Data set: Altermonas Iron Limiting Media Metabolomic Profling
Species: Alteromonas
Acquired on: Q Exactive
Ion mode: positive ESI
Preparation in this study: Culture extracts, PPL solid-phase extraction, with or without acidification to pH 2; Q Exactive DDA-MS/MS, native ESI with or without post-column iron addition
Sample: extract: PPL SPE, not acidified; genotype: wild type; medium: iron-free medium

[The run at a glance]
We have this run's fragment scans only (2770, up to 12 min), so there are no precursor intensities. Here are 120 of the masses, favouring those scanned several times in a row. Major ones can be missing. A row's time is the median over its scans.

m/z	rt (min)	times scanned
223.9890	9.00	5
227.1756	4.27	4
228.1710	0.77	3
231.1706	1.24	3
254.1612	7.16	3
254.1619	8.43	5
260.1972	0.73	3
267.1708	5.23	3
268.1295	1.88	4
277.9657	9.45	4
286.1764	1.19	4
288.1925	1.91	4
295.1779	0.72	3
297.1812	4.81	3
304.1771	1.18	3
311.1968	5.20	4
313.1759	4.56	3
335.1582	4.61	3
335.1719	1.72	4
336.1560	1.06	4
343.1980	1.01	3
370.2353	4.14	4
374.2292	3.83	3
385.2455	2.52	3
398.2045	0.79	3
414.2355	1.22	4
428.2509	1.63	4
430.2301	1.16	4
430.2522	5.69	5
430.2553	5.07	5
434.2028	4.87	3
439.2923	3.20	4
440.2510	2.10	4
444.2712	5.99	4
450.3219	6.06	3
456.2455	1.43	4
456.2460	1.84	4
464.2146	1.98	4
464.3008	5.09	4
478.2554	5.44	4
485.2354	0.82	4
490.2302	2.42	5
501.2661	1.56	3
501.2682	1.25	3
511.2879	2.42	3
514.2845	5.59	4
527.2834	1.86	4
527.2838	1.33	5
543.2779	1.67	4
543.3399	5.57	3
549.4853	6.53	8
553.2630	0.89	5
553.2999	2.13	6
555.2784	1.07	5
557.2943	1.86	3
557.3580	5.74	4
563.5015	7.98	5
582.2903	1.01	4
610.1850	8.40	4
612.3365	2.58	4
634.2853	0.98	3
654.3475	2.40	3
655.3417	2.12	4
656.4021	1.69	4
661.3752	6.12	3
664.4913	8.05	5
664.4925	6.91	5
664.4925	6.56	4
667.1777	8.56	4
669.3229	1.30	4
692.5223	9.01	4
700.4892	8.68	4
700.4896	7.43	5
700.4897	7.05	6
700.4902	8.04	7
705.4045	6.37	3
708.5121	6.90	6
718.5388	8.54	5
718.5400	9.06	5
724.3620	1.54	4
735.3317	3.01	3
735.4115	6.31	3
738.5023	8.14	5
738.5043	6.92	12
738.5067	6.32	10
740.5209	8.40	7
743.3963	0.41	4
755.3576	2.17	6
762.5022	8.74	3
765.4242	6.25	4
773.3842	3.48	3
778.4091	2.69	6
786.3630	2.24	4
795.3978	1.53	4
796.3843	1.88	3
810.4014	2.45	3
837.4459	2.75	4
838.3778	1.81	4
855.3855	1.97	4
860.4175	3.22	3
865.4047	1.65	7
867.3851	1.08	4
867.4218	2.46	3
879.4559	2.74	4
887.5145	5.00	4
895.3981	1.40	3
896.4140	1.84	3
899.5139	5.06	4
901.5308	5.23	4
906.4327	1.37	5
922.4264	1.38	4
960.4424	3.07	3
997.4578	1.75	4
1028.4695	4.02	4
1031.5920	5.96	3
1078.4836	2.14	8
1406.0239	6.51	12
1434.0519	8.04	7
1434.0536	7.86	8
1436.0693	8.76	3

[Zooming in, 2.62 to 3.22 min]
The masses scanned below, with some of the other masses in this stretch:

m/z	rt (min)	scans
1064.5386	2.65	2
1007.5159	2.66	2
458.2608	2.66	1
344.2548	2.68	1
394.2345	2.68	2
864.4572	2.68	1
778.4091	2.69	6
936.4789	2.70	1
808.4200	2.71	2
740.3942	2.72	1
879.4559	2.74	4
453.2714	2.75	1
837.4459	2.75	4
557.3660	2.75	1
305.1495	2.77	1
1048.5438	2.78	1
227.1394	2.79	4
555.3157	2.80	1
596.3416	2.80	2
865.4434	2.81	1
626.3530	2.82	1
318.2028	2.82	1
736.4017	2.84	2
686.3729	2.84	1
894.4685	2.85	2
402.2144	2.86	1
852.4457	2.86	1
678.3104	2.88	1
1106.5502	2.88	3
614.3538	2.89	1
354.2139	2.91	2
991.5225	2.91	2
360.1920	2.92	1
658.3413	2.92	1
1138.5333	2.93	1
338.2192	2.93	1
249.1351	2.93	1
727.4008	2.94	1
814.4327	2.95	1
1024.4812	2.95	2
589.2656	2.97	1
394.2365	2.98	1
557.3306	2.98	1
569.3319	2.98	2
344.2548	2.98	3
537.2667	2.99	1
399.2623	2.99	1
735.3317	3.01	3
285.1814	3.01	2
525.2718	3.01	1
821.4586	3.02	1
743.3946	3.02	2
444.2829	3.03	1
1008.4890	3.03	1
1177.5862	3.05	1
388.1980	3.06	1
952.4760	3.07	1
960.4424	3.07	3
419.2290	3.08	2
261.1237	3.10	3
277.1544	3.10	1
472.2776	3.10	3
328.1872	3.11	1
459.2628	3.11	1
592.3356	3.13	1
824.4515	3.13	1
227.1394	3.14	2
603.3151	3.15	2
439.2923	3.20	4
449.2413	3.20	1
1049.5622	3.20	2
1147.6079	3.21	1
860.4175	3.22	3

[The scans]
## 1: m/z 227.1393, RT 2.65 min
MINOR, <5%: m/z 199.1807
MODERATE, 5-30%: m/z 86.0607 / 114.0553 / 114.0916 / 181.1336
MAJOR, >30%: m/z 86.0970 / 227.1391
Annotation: The ion is C11H19N2O3+. Class: Carboxylic acids and derivatives.
Peak formulas, by exact mass: 227.1391 C11H19N2O3+ (precursor); 181.1336 C10H17N2O+ loss of CH2O2; 114.0916 C6H12NO+; 114.0553 C5H8NO2+; 86.0970 C5H12N+; 86.0607 C4H8NO+

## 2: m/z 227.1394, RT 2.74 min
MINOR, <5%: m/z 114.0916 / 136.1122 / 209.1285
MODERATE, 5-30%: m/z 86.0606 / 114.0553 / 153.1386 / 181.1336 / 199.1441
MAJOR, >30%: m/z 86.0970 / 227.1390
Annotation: The ion is C11H19N2O3+.
Peak formulas, by exact mass: 227.1390 C11H19N2O3+ (precursor); 209.1285 C11H17N2O2+ loss of H2O; 199.1441 C10H19N2O2+ loss of CO; 181.1336 C10H17N2O+ loss of CH2O2; 153.1386 C9H17N2+ loss of C2H2O3; 136.1122 C9H14N+ loss of C2H5NO3; 114.0916 C6H12NO+; 114.0553 C5H8NO2+; 86.0970 C5H12N+; 86.0606 C4H8NO+

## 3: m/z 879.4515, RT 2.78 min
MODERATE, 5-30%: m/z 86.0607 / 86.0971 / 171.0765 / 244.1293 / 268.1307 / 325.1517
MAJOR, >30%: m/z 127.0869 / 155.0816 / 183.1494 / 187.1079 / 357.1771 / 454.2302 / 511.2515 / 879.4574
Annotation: Low-mass fragments fit 171.0765 C7H11N2O3+, 155.0816 C7H11N2O2+, 127.0869 C6H11N2O+, 86.0971 C5H12N+, 86.0607 C4H8NO+.

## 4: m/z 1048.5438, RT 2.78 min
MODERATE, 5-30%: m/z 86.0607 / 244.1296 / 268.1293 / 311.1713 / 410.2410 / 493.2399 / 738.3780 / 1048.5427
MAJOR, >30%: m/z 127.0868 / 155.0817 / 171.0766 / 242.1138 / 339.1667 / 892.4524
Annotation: Low-mass fragments fit 171.0766 C7H11N2O3+, 155.0817 C7H11N2O2+, 127.0868 C6H11N2O+, 86.0607 C4H8NO+.

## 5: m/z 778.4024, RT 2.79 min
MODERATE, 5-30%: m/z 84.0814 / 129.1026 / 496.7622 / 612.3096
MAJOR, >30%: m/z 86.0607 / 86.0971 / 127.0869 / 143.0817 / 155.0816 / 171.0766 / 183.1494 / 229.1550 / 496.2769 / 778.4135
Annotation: Low-mass fragments fit 171.0766 C7H11N2O3+, 155.0816 C7H11N2O2+, 143.0817 C6H11N2O2+, 129.1026 C6H13N2O+, 127.0869 C6H11N2O+, 86.0971 C5H12N+, 86.0607 C4H8NO+, 84.0814 C5H10N+. Often a marker: 86.0971 (leucine or isoleucine immonium), 84.0814 (lysine or pipecolate immonium); isomers are possible.

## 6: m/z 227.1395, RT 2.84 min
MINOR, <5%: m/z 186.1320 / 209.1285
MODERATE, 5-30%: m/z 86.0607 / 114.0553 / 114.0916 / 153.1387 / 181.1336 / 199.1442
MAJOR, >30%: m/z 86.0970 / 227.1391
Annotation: C11H19N2O3+; most likely C11H18N2O3 as [M+H]+. No structure assigned. Class: Carboxylic acids and derivatives.
Ranked candidates for C11H18N2O3 [M+H]+: CC(C)CC1NC(=O)C2C(O)CCN2C1=O (0.27); cyclo(L-Leu-L-4-Hyp), CC(C)CC1NC(=O)C2CC(O)CN2C1=O (0.12); cyclo(2-Hydroxy-Pro-Leu), CC(C)CC1NC(=O)C2(O)CCCN2C1=O (0.09); CCC(C)C1NC(=O)C2C(O)CCN2C1=O (0.06); CC(C)CC1N=C(O)C2CCC(O)N2C1=O (0.06); not listed (0.40)
Peak formulas, by exact mass: 227.1391 C11H19N2O3+ (precursor); 209.1285 C11H17N2O2+ loss of H2O; 199.1442 C10H19N2O2+ loss of CO; 181.1336 C10H17N2O+ loss of CH2O2; 153.1387 C9H17N2+ loss of C2H2O3; 114.0916 C6H12NO+; 114.0553 C5H8NO2+; 86.0970 C5H12N+; 86.0607 C4H8NO+

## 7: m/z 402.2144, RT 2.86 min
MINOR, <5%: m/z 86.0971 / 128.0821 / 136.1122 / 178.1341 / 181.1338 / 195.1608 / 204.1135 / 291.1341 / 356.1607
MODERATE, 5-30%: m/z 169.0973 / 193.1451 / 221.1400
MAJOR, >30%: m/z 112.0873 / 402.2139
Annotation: C20H28N5O4+; most likely C20H27N5O4 as [M+H]+. No structure assigned. Class: Carboxylic acids and derivatives.
Peak formulas, by exact mass: 402.2139 C20H28N5O4+ (precursor); 356.1607 C19H22N3O4+ loss of CH6N2; 291.1341 C15H19N2O4+; 204.1135 C11H14N3O+; 195.1608 C10H19N4+; 193.1451 C10H17N4+; 181.1338 C10H17N2O+; 178.1341 C10H16N3+; 169.0973 C8H13N2O2+; 136.1122 C9H14N+; 128.0821 C5H10N3O+; 112.0873 C5H10N3+; 86.0971 C5H12N+

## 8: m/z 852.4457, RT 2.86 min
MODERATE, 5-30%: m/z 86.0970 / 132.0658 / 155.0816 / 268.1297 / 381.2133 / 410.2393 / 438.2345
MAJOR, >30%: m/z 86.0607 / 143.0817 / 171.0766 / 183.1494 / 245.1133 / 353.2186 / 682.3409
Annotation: C38H62N9O13+; most likely C38H61N9O13 as [M+H]+. No structure assigned.
Peak formulas, by exact mass: 682.3409 C30H48N7O11+; 268.1297 C12H18N3O4+; 245.1133 C10H17N2O5+; 183.1494 C10H19N2O+; 171.0766 C7H11N2O3+; 155.0816 C7H11N2O2+; 143.0817 C6H11N2O2+; 132.0658 C5H10NO3+; 86.0970 C5H12N+; 86.0607 C4H8NO+

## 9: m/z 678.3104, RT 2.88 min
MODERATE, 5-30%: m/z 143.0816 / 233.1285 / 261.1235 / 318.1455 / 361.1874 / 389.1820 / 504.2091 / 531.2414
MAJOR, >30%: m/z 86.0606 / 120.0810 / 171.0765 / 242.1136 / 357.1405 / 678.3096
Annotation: C30H44N7O11+; most likely C30H43N7O11 as [M+H]+. No structure assigned. Class: Polypeptides.
Peak formulas, by exact mass: 678.3096 C30H44N7O11+ (precursor); 531.2414 C21H35N6O10+; 504.2091 C23H30N5O8+; 261.1235 C14H17N2O3+; 242.1136 C10H16N3O4+; 233.1285 C13H17N2O2+; 171.0765 C7H11N2O3+; 143.0816 C6H11N2O2+; 120.0810 C8H10N+; 86.0606 C4H8NO+

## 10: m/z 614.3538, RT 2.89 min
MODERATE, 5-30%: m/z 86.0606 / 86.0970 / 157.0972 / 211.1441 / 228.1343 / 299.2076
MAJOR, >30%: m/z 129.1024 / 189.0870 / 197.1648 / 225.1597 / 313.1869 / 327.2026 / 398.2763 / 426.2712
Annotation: C27H48N7O9+; most likely C27H47N7O9 as [M+H]+. No structure assigned.
Peak formulas, by exact mass: 299.2076 C14H27N4O3+; 228.1343 C10H18N3O3+; 225.1597 C12H21N2O2+; 211.1441 C11H19N2O2+; 197.1648 C11H21N2O+; 189.0870 C7H13N2O4+; 157.0972 C7H13N2O2+; 129.1024 C6H13N2O+; 86.0970 C5H12N+; 86.0606 C4H8NO+

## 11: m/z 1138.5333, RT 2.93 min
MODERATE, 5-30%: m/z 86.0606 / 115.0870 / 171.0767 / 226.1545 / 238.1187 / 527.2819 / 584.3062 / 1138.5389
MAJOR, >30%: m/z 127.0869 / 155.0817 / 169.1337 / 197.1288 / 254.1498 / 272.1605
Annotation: Low-mass fragments fit 171.0767 C7H11N2O3+, 169.1337 C9H17N2O+, 155.0817 C7H11N2O2+, 127.0869 C6H11N2O+, 115.0870 C5H11N2O+, 86.0606 C4H8NO+.

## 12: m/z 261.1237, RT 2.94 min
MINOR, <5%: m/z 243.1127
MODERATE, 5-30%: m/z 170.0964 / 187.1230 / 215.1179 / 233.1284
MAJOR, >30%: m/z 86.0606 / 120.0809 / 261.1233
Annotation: Formula C14H16N2O3, ion [M+H]+. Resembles cyclo(-L-Phe-D-6-Hyp) (O=C1C(Cc2ccccc2)NC(=O)C2(O)CCCN12) but not peak for peak; possibly an isomer. Compound class: Organic acids and derivatives / Carboxylic acids and derivatives.
Peak formulas, by exact mass: 261.1233 C14H17N2O3+ (precursor); 215.1179 C13H15N2O+ loss of CH2O2; 187.1230 C12H15N2+ loss of C2H2O3; 170.0964 C12H12N+ loss of C2H5NO3; 120.0809 C8H10N+; 86.0606 C4H8NO+

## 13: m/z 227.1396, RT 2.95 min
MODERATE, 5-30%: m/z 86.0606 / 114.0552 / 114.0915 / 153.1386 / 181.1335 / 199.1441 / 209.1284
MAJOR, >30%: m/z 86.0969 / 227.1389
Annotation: C11H19N2O3+; most likely C11H18N2O3 as [M+H]+. No structure assigned. Class: Carboxylic acids and derivatives.
Ranked candidates for C11H18N2O3 [M+H]+: CC(C)CC1NC(=O)C2C(O)CCN2C1=O (0.27); cyclo(L-Leu-L-4-Hyp), CC(C)CC1NC(=O)C2CC(O)CN2C1=O (0.12); cyclo(2-Hydroxy-Pro-Leu), CC(C)CC1NC(=O)C2(O)CCCN2C1=O (0.09); CCC(C)C1NC(=O)C2C(O)CCN2C1=O (0.06); CC(C)CC1N=C(O)C2CCC(O)N2C1=O (0.06); not listed (0.40)
Peak formulas, by exact mass: 227.1389 C11H19N2O3+ (precursor); 209.1284 C11H17N2O2+ loss of H2O; 199.1441 C10H19N2O2+ loss of CO; 181.1335 C10H17N2O+ loss of CH2O2; 153.1386 C9H17N2+ loss of C2H2O3; 114.0915 C6H12NO+; 114.0552 C5H8NO2+; 86.0969 C5H12N+; 86.0606 C4H8NO+

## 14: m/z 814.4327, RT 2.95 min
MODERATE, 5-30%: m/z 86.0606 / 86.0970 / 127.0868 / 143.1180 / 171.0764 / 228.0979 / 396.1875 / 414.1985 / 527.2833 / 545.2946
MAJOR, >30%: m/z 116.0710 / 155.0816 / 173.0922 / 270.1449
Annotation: Low-mass fragments fit 173.0922 C7H13N2O3+, 171.0764 C7H11N2O3+, 155.0816 C7H11N2O2+, 143.1180 C7H15N2O+, 127.0868 C6H11N2O+, 116.0710 C5H10NO2+, 86.0970 C5H12N+, 86.0606 C4H8NO+. Often a marker: 86.0970 (leucine or isoleucine immonium); isomers are possible.

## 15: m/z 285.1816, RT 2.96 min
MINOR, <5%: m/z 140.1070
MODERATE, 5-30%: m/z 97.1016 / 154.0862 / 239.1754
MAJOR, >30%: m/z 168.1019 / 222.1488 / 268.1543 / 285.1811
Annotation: C14H25N2O4+; most likely C14H24N2O4 as [M+H]+. No structure assigned.
Peak formulas, by exact mass: 285.1811 C14H25N2O4+ (precursor); 268.1543 C14H22NO4+ loss of NH3; 239.1754 C13H23N2O2+ loss of CH2O2; 222.1488 C13H20NO2+ loss of CH5NO2; 168.1019 C9H14NO2+; 154.0862 C8H12NO2+; 140.1070 C8H14NO+; 97.1016 C7H13+

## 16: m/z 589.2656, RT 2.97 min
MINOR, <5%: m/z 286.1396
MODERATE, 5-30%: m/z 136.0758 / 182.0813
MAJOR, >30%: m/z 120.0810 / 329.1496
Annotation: Formula candidates: C32H37N4O7+ 0.08. Low-mass fragments fit 136.0758 C8H10NO+, 120.0810 C8H10N+. Often a marker: 120.0810 (phenylalanine immonium); isomers are possible.

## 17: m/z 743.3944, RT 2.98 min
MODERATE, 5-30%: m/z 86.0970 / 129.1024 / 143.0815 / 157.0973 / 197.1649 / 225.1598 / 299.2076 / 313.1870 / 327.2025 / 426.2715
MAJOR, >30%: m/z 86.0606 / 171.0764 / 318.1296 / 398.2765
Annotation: Tentative composition C32H55N8O12+.
Peak formulas, by exact mass: 318.1296 C12H20N3O7+; 299.2076 C14H27N4O3+; 225.1598 C12H21N2O2+; 197.1649 C11H21N2O+; 171.0764 C7H11N2O3+; 157.0973 C7H13N2O2+; 143.0815 C6H11N2O2+; 129.1024 C6H13N2O+; 86.0970 C5H12N+; 86.0606 C4H8NO+

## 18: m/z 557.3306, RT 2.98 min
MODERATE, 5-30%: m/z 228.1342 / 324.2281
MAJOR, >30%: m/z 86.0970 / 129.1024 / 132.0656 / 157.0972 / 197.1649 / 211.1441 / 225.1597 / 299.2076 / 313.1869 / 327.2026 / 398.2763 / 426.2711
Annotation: C25H45N6O8+; most likely C25H44N6O8 as [M+H]+. No structure assigned.
Peak formulas, by exact mass: 426.2711 C20H36N5O5+; 324.2281 C17H30N3O3+; 299.2076 C14H27N4O3+; 228.1342 C10H18N3O3+; 225.1597 C12H21N2O2+; 211.1441 C11H19N2O2+; 197.1649 C11H21N2O+; 157.0972 C7H13N2O2+; 132.0656 C5H10NO3+; 129.1024 C6H13N2O+; 86.0970 C5H12N+

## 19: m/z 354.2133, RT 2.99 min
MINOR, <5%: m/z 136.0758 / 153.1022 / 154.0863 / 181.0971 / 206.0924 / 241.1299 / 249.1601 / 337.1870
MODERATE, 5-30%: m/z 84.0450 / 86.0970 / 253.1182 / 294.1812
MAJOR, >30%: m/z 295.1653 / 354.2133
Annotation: C16H28N5O4+; most likely C16H27N5O4 as [M+H]+. No structure assigned. Class: Carboxylic acids and derivatives.
Peak formulas, by exact mass: 354.2133 C16H28N5O4+ (precursor); 337.1870 C16H25N4O4+ loss of NH3; 295.1653 C15H23N2O4+ loss of CH5N3; 294.1812 C15H24N3O3+ loss of CH4N2O; 253.1182 C12H17N2O4+; 249.1601 C14H21N2O2+; 241.1299 C10H17N4O3+; 206.0924 C10H12N3O2+; 181.0971 C9H13N2O2+; 154.0863 C8H12NO2+; 153.1022 C8H13N2O+; 136.0758 C8H10NO+; 86.0970 C5H12N+; 84.0450 C4H6NO+

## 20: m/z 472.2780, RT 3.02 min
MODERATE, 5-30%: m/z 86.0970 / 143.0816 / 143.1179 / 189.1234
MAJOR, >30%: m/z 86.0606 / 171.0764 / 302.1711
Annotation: C21H38N5O7+; most likely C21H37N5O7 as [M+H]+. No structure assigned. Class: Carboxylic acids and derivatives.
Peak formulas, by exact mass: 302.1711 C13H24N3O5+; 189.1234 C8H17N2O3+; 171.0764 C7H11N2O3+; 143.1179 C7H15N2O+; 143.0816 C6H11N2O2+; 86.0970 C5H12N+; 86.0606 C4H8NO+

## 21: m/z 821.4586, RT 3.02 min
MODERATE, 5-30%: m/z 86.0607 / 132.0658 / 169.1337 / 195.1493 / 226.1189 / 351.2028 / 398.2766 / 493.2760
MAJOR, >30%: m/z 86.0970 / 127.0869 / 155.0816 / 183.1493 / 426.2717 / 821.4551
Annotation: Low-mass fragments fit 169.1337 C9H17N2O+, 155.0816 C7H11N2O2+, 132.0658 C5H10NO3+, 127.0869 C6H11N2O+, 86.0970 C5H12N+, 86.0607 C4H8NO+. Often a marker: 86.0970 (leucine or isoleucine immonium); isomers are possible.

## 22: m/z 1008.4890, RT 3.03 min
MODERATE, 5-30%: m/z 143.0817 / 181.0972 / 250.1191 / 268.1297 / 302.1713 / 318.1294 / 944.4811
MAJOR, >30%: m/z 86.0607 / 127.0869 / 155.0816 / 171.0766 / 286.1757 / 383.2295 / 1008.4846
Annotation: Low-mass fragments fit 171.0766 C7H11N2O3+, 155.0816 C7H11N2O2+, 143.0817 C6H11N2O2+, 127.0869 C6H11N2O+, 86.0607 C4H8NO+.

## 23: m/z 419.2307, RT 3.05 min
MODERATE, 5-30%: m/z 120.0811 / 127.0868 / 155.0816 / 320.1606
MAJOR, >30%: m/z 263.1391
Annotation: C21H31N4O5+; most likely C21H30N4O5 as [M+H]+. No structure assigned. Class: Polypeptides.
Ranked candidates for C21H30N4O5 [M+H]+: CC(C)C(N)C(=O)NCC(=O)N1CCCC1C(=O)NC(Cc1ccccc1)C(=O)O (in silico) (0.22); not listed (0.78)
Peak formulas, by exact mass: 320.1606 C16H22N3O4+ loss of C5H9NO; 263.1391 C14H19N2O3+; 155.0816 C7H11N2O2+; 127.0868 C6H11N2O+; 120.0811 C8H10N+

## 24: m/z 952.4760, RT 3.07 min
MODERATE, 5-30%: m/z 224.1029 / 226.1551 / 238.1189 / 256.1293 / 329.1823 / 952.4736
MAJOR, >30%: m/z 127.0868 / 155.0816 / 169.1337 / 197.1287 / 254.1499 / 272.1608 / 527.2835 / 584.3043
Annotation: Low-mass fragments fit 169.1337 C9H17N2O+, 155.0816 C7H11N2O2+, 127.0868 C6H11N2O+.

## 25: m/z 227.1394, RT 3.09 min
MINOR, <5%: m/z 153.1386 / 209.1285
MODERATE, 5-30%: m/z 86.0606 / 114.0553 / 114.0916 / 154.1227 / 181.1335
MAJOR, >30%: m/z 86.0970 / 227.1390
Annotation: C11H19N2O3+; most likely C11H18N2O3 as [M+H]+. No structure assigned. Class: Carboxylic acids and derivatives.
Ranked candidates for C11H18N2O3 [M+H]+: CC(C)CC1NC(=O)C2C(O)CCN2C1=O (0.27); cyclo(L-Leu-L-4-Hyp), CC(C)CC1NC(=O)C2CC(O)CN2C1=O (0.12); cyclo(2-Hydroxy-Pro-Leu), CC(C)CC1NC(=O)C2(O)CCCN2C1=O (0.09); CCC(C)C1NC(=O)C2C(O)CCN2C1=O (0.06); CC(C)CC1N=C(O)C2CCC(O)N2C1=O (0.06); not listed (0.40)
Peak formulas, by exact mass: 227.1390 C11H19N2O3+ (precursor); 209.1285 C11H17N2O2+ loss of H2O; 181.1335 C10H17N2O+ loss of CH2O2; 154.1227 C9H16NO+ loss of C2H3NO2; 153.1386 C9H17N2+ loss of C2H2O3; 114.0916 C6H12NO+; 114.0553 C5H8NO2+; 86.0970 C5H12N+; 86.0606 C4H8NO+

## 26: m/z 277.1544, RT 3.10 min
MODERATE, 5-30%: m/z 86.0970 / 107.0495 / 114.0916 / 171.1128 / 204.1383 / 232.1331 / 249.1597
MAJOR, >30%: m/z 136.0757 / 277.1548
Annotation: Cyclo(Tyr-Leu), C15H20N2O3, [M+H]+, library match (level 2). SMILES CC(C)CC1NC(=O)C(Cc2ccc(O)cc2)NC1=O No standard was run, so an isomer is possible. Compound class: Carboxylic acids and derivatives.
Peak formulas, by exact mass: 277.1548 C15H21N2O3+ (precursor); 249.1597 C14H21N2O2+ loss of CO; 232.1331 C14H18NO2+ loss of CH3NO; 204.1383 C13H18NO+ loss of C2H3NO2; 171.1128 C8H15N2O2+; 136.0757 C8H10NO+; 114.0916 C6H12NO+; 107.0495 C7H7O+; 86.0970 C5H12N+

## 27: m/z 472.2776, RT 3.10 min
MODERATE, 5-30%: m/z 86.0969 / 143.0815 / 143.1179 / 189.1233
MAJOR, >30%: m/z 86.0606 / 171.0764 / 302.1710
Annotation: C21H38N5O7+; most likely C21H37N5O7 as [M+H]+. No structure assigned. Class: Carboxylic acids and derivatives.
Peak formulas, by exact mass: 302.1710 C13H24N3O5+; 189.1233 C8H17N2O3+; 171.0764 C7H11N2O3+; 143.1179 C7H15N2O+; 143.0815 C6H11N2O2+; 86.0969 C5H12N+; 86.0606 C4H8NO+

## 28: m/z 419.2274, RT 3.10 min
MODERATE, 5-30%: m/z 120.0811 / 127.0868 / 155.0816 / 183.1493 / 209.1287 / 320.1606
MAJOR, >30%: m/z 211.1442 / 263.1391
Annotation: C21H31N4O5+; most likely C21H30N4O5 as [M+H]+. No structure assigned. A better scan would help confirm this.
Ranked candidates for C21H30N4O5 [M+H]+: CC(C)C(N)C(=O)NCC(=O)N1CCCC1C(=O)NC(Cc1ccccc1)C(=O)O (in silico) (0.16); not listed (0.84)
Peak formulas, by exact mass: 320.1606 C16H22N3O4+ loss of C5H9NO; 263.1391 C14H19N2O3+; 211.1442 C11H19N2O2+; 209.1287 C11H17N2O2+; 183.1493 C10H19N2O+; 155.0816 C7H11N2O2+; 127.0868 C6H11N2O+; 120.0811 C8H10N+

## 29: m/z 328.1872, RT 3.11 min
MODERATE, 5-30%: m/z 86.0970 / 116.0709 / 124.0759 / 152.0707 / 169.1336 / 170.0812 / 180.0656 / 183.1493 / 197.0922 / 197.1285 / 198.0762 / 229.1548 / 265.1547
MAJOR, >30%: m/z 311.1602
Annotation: The ion is C15H26N3O5+. Class: Carboxylic acids and derivatives.
Peak formulas, by exact mass: 311.1602 C15H23N2O5+ loss of NH3; 265.1547 C14H21N2O3+ loss of CH5NO2; 229.1548 C11H21N2O3+ loss of C4H5NO2; 198.0762 C9H12NO4+; 197.1285 C10H17N2O2+; 197.0922 C9H13N2O3+; 183.1493 C10H19N2O+; 180.0656 C9H10NO3+; 170.0812 C8H12NO3+; 169.1336 C9H17N2O+; 152.0707 C8H10NO2+; 124.0759 C7H10NO+; 116.0709 C5H10NO2+; 86.0970 C5H12N+

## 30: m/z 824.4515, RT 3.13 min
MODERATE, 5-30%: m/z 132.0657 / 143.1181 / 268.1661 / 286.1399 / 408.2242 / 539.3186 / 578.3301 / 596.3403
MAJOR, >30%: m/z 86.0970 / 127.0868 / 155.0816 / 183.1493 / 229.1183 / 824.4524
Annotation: C37H62N9O12+; most likely C37H61N9O12 as [M+H]+. No structure assigned.
Peak formulas, by exact mass: 824.4524 C37H62N9O12+ (precursor); 286.1399 C12H20N3O5+; 268.1661 C13H22N3O3+; 229.1183 C10H17N2O4+; 183.1493 C10H19N2O+; 155.0816 C7H11N2O2+; 143.1181 C7H15N2O+; 132.0657 C5H10NO3+; 127.0868 C6H11N2O+; 86.0970 C5H12N+

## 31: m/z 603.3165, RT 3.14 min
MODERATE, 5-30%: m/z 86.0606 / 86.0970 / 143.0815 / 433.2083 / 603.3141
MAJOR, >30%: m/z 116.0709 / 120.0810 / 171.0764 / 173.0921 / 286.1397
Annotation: C29H43N6O8+; most likely C29H42N6O8 as [M+H]+. No structure assigned.
Peak formulas, by exact mass: 603.3141 C29H43N6O8+ (precursor); 433.2083 C21H29N4O6+; 286.1397 C12H20N3O5+; 173.0921 C7H13N2O3+; 171.0764 C7H11N2O3+; 143.0815 C6H11N2O2+; 120.0810 C8H10N+; 116.0709 C5H10NO2+; 86.0970 C5H12N+; 86.0606 C4H8NO+

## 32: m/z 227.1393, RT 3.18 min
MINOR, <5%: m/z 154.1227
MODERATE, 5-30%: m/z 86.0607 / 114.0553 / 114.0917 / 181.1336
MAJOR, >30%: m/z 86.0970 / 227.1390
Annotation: C11H19N2O3+; most likely C11H18N2O3 as [M+H]+. No structure assigned. Class: Carboxylic acids and derivatives.
Ranked candidates for C11H18N2O3 [M+H]+: cyclo(L-Leu-L-4-Hyp), CC(C)CC1NC(=O)C2CC(O)CN2C1=O (0.15); CC(C)CC1NC(=O)C2C(O)CCN2C1=O (0.11); CCC(C)C1NC(=O)C2CC(O)CN2C1=O (0.06); CCC(C)C1NC(=O)C2C(O)CCN2C1=O (0.04); CC(C)CC1N=C(O)C2CCC(O)N2C1=O (0.03); not listed (0.61)
Peak formulas, by exact mass: 227.1390 C11H19N2O3+ (precursor); 181.1336 C10H17N2O+ loss of CH2O2; 154.1227 C9H16NO+ loss of C2H3NO2; 114.0917 C6H12NO+; 114.0553 C5H8NO2+; 86.0970 C5H12N+; 86.0607 C4H8NO+

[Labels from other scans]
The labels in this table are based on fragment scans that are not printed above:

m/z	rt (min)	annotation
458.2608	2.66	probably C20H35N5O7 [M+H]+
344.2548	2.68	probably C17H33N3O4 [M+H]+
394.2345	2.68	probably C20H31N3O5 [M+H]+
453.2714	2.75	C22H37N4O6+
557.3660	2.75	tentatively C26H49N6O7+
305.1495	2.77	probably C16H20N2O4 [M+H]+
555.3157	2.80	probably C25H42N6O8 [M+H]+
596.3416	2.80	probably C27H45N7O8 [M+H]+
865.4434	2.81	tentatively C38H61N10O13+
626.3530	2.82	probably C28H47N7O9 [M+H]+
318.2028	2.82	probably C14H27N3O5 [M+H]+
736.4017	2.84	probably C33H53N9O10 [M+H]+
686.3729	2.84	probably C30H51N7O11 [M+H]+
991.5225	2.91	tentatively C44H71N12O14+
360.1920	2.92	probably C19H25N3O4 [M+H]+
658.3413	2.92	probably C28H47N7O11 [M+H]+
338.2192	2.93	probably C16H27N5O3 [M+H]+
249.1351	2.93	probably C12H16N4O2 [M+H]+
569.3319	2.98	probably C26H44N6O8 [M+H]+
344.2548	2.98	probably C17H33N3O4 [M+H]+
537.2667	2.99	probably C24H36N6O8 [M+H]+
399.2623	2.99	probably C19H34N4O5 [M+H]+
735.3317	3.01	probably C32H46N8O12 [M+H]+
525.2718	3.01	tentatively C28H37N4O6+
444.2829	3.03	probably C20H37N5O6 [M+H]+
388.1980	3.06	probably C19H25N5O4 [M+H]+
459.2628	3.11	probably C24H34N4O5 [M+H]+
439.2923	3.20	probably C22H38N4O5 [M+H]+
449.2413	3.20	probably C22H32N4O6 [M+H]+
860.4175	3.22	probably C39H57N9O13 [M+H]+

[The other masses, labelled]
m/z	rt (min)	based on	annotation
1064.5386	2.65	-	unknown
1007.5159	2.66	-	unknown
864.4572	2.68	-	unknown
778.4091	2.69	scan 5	unknown
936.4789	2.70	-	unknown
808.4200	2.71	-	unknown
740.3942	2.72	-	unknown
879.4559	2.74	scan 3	unknown
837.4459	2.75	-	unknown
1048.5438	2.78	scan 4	unknown
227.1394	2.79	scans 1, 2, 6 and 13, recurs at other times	probably C11H18N2O3 [M+H]+ (perhaps background, or a peak's tail)
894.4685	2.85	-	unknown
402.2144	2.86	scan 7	probably C20H27N5O4 [M+H]+
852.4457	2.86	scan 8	probably C38H61N9O13 [M+H]+
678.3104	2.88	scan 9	probably C30H43N7O11 [M+H]+
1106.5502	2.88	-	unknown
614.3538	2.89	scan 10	probably C27H47N7O9 [M+H]+
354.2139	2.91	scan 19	probably C16H27N5O4 [M+H]+
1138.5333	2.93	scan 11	unknown
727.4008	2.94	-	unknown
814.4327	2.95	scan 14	unknown
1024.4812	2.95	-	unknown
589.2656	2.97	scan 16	unknown
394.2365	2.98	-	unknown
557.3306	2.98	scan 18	probably C25H44N6O8 [M+H]+
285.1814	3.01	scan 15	probably C14H24N2O4 [M+H]+
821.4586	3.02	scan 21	unknown
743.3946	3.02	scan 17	tentatively C32H55N8O12+
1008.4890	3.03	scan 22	unknown
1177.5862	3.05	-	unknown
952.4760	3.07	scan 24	unknown
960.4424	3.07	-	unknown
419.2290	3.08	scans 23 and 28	probably C21H30N4O5 [M+H]+
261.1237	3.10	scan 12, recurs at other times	tentatively cyclo(-L-Phe-D-6-Hyp) or an isomer, C14H16N2O3 [M+H]+ (perhaps background, or a peak's tail)
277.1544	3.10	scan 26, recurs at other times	putatively Cyclo(Tyr-Leu) or an isomer, C15H20N2O3 [M+H]+ (perhaps background, or a peak's tail)
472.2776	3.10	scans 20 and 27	probably C21H37N5O7 [M+H]+
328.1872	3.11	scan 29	C15H26N3O5+
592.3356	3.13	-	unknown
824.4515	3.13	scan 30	probably C37H61N9O12 [M+H]+
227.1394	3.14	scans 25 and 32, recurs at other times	probably C11H18N2O3 [M+H]+ (perhaps background, or a peak's tail)
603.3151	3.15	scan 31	probably C29H42N6O8 [M+H]+
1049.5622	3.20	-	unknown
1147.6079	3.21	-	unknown